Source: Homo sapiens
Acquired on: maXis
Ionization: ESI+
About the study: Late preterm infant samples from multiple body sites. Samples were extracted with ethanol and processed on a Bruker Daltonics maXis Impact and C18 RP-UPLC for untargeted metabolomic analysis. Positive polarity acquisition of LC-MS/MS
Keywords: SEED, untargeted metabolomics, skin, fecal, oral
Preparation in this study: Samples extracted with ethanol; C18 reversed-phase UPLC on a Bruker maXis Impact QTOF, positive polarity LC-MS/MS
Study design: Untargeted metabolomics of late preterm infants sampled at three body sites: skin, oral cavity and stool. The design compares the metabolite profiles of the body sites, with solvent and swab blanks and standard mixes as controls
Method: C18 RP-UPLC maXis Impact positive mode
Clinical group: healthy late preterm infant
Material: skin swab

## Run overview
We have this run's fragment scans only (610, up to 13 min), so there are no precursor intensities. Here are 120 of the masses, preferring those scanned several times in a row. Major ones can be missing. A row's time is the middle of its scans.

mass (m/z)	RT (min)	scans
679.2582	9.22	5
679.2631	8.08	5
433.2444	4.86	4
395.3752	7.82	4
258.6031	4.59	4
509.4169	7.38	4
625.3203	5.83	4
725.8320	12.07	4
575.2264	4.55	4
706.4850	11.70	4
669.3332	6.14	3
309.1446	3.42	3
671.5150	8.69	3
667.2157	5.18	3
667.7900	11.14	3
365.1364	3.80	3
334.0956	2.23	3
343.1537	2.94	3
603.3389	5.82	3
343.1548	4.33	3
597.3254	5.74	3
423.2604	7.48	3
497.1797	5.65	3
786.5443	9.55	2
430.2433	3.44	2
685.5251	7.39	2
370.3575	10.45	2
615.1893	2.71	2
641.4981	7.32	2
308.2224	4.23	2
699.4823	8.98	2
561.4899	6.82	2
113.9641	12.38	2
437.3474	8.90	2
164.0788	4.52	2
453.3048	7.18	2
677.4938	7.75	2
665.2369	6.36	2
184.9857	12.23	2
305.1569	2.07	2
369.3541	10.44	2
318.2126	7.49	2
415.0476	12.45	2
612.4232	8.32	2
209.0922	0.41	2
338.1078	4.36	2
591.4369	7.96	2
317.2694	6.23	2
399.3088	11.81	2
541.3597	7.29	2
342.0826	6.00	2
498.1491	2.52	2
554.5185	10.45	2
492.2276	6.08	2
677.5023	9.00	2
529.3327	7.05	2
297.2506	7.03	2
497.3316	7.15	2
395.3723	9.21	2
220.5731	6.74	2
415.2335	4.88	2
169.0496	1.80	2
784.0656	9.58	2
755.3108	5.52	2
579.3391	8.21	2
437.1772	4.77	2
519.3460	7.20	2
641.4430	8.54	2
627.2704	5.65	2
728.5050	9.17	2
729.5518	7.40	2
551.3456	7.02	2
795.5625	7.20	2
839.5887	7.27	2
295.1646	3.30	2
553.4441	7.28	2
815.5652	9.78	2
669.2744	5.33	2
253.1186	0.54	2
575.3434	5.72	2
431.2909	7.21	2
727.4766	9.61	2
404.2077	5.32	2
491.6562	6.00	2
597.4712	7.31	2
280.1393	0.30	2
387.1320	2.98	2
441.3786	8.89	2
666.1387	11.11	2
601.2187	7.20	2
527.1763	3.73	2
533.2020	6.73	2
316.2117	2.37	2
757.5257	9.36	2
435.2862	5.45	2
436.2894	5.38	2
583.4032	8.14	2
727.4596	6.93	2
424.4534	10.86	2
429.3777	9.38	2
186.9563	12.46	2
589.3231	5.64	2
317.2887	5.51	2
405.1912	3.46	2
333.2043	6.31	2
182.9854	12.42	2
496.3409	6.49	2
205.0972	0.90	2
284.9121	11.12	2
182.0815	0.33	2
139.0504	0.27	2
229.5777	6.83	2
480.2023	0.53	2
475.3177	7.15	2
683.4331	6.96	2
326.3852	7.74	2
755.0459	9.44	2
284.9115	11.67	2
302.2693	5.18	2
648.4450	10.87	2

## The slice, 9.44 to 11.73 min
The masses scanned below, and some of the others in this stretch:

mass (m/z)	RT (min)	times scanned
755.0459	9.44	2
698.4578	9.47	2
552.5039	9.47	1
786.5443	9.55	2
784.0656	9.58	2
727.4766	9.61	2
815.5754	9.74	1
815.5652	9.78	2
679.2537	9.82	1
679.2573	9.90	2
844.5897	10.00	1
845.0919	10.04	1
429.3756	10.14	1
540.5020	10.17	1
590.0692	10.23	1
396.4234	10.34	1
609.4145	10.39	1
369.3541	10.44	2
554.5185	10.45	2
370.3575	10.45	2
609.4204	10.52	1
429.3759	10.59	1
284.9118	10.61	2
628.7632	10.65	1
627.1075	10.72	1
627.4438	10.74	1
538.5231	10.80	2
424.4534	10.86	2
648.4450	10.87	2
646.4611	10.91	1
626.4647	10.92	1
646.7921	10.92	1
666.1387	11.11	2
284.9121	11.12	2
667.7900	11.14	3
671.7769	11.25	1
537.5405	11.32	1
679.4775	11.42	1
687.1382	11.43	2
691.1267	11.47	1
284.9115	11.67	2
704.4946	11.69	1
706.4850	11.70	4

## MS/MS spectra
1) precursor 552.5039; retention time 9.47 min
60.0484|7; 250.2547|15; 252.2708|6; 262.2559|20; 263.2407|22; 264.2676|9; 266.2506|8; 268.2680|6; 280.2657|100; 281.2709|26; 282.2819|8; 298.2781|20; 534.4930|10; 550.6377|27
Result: Formula candidates: C34H66NO4+ 0.72. If right, neutral C34H65NO4, [M+H]+. Assuming C34H66NO4+: assigned product ions: 534.4930 C34H64NO3+, 298.2781 C18H36NO2+, 282.2819 C18H36NO+, 280.2657 C18H34NO+, 266.2506 C17H32NO+, 264.2676 C18H34N+, 263.2407 C18H31O+, 262.2559 C18H32N+, 252.2708 C17H34N+, 250.2547 C17H32N+. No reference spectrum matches.

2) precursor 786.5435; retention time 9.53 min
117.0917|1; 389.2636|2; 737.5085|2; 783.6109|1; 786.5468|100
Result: Likely the lipid PC O-36:6 (C44H78NO7P, [M+Na]+). This ion alone may not settle the call. (p = 0.71).
Annotated peaks:
  117.0917 C6H13O2+
  786.5468 precursor

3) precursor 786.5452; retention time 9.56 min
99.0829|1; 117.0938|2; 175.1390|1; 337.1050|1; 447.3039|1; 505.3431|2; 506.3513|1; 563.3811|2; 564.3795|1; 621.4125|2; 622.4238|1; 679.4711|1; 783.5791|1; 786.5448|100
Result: Tentative composition C44H78NNaO7P+. This ion alone may not settle the call.

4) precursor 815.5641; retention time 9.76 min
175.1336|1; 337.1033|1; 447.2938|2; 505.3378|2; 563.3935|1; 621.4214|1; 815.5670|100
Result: Tentative composition C46H81NaO8P+. This ion alone may not settle the call.

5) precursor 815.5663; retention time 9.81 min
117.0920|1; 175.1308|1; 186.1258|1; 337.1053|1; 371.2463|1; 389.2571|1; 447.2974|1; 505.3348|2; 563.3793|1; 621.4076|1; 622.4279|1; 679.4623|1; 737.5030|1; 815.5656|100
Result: Tentative composition C46H81NaO8P+. This ion alone may not settle the call.

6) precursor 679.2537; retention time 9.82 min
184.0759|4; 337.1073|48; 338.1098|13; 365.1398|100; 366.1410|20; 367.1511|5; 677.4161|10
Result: Formula candidates: C40H39O10+ 0.13. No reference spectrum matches.

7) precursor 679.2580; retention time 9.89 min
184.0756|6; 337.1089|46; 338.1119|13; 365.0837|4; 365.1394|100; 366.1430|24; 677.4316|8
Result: Formula candidates: C33H43O15+ 0.24; C40H39O10+ 0.13. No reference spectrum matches.

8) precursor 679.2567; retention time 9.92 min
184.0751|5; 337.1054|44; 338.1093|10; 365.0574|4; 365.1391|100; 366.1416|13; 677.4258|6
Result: Formula candidates: C33H43O15+ 0.20. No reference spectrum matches.

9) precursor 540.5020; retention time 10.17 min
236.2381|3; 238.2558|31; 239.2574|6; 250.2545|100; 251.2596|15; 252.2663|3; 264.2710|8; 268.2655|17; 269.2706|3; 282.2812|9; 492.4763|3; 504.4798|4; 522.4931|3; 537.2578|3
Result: Composition C33H66NO4+; not identified further. (p = 1.00).
Annotated peaks:
  238.2558 C16H32N+
  250.2545 C17H32N+
  264.2710 C18H34N+
  268.2655 C17H34NO+
  282.2812 C18H36NO+
  504.4798 C33H62NO2+ (loss of 2 H2O)

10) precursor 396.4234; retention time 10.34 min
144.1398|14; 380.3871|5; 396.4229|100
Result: Likely N-octadecyloctanamide, CCCCCCCCCCCCCCCCCCNC(=O)CCCCCCC or a close isomer (C26H53NO, [M+H]+). This scan alone may not settle the call. (p = 0.72).
Annotated peaks:
  144.1398 C8H18NO+
  380.3871 C25H50NO+ (loss of CH4)
  396.4229 precursor

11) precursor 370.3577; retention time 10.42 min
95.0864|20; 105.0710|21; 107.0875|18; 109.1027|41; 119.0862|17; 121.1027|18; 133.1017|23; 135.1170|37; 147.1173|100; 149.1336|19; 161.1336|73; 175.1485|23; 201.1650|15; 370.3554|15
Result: Low-mass fragments fit 121.1027 C9H13+, 109.1027 C8H13+, 107.0875 C8H11+. No formula scored well. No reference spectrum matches.

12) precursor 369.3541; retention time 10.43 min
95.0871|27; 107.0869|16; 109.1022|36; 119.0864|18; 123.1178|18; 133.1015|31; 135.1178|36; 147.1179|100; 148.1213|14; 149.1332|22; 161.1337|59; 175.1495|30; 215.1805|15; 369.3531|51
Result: Composition C27H45+; not identified further. This scan alone may not settle the call. (p = 0.95).
Annotated peaks:
  95.0871 C7H11+
  107.0869 C8H11+
  109.1022 C8H13+
  119.0864 C9H11+
  123.1178 C9H15+
  133.1015 C10H13+
  135.1178 C10H15+
  147.1179 C11H15+
  149.1332 C11H17+
  161.1337 C12H17+
  175.1495 C13H19+ (loss of C14H26)
  215.1805 C16H23+ (loss of C11H22)
  369.3531 precursor

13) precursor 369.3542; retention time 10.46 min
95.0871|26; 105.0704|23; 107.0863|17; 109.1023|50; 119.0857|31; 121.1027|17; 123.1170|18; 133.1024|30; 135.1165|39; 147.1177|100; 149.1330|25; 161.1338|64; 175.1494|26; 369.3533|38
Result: Composition C27H45+; not identified further. (p = 0.95). Class: Steroids and steroid derivatives. This scan alone may not settle the call.
Annotated peaks:
  95.0871 C7H11+
  105.0704 C8H9+
  107.0863 C8H11+
  109.1023 C8H13+
  119.0857 C9H11+
  121.1027 C9H13+
  123.1170 C9H15+
  133.1024 C10H13+
  135.1165 C10H15+
  147.1177 C11H15+
  149.1330 C11H17+
  161.1338 C12H17+
  175.1494 C13H19+ (loss of C14H26)
  369.3533 precursor

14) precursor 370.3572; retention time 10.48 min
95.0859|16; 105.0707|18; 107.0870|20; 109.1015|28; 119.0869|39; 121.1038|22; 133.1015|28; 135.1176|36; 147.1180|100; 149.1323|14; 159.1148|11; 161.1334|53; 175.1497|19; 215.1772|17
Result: C27H45+; most likely C27H48O2 as [M+H-2H2O]+. No structure assigned. (p = 0.70) Class: Steroids and steroid derivatives. The selected precursor is its M+1 isotope peak.

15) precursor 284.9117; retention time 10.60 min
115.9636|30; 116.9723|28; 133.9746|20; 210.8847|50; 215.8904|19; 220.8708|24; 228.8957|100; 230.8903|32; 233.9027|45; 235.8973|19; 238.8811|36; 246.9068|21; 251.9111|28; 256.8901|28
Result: Reads as inorganic or metal-containing ion. (p = 0.80)

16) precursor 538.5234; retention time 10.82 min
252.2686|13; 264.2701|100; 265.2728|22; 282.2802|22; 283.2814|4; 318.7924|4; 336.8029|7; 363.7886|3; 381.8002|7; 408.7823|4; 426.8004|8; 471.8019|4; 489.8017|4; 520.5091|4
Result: Likely the lipid Cer 34:1;O2 (C34H67NO3, [M+H]+). This scan alone may not settle the call. (p = 0.72).
Annotated peaks:
  252.2686 C17H34N+
  264.2701 C18H34N+
  282.2802 C18H36NO+

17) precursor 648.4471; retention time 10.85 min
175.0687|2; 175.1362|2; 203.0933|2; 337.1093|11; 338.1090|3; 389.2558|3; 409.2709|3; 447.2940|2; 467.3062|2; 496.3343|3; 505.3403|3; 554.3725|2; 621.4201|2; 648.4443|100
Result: Formula candidates: C37H62NO8+ 0.29. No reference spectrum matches.

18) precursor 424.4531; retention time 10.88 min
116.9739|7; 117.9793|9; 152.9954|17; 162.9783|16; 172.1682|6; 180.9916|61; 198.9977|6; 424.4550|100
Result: Tentative composition C28H58NO+. This scan alone may not settle the call.

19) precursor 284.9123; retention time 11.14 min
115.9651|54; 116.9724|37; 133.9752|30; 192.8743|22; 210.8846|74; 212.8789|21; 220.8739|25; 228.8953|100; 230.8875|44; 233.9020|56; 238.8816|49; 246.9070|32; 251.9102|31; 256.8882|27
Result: Reads as inorganic or metal-containing ion. (p = 0.80)

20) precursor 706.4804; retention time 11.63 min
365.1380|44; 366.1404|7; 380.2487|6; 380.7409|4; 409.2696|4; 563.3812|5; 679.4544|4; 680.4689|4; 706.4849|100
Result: Formula candidates: C40H69NO7P+ 0.20. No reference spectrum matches.

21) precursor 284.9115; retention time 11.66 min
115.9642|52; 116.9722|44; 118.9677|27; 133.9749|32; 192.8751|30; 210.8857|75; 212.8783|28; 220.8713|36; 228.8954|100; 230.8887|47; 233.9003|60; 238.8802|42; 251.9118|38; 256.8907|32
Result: Reads as inorganic or metal-containing ion. (p = 0.80)

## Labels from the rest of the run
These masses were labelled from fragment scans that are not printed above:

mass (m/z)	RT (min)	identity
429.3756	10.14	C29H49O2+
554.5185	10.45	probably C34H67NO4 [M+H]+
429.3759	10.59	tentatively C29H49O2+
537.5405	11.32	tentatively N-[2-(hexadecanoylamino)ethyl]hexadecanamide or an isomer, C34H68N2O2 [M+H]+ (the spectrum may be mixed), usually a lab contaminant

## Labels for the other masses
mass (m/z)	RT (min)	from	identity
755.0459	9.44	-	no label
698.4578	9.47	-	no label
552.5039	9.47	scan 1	no label
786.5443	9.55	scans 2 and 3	likely PC O-36:6, C44H78NO7P [M+Na]+
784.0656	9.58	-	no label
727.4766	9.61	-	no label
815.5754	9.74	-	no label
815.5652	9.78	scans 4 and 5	tentatively C46H81NaO8P+
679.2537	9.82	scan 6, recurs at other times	no label (perhaps background, or a peak's tail)
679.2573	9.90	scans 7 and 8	no label
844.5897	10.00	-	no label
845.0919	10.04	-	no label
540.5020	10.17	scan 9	C33H66NO4+
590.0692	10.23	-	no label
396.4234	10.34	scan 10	likely N-octadecyloctanamide or an isomer, C26H53NO [M+H]+
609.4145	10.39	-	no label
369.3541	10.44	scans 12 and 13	probably C27H45+
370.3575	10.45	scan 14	perhaps an isotope peak of C27H45+
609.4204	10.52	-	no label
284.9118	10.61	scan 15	probably an inorganic or metal-containing ion
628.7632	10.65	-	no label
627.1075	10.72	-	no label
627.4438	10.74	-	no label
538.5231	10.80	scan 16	likely Cer 34:1;O2, C34H67NO3 [M+H]+
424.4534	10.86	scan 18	tentatively C28H58NO+
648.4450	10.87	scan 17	no label
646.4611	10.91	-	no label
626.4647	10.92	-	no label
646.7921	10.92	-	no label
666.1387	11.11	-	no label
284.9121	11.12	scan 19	probably an inorganic or metal-containing ion
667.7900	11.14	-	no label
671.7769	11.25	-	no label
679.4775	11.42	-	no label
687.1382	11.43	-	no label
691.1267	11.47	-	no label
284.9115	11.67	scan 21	probably an inorganic or metal-containing ion
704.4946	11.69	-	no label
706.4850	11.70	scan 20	no label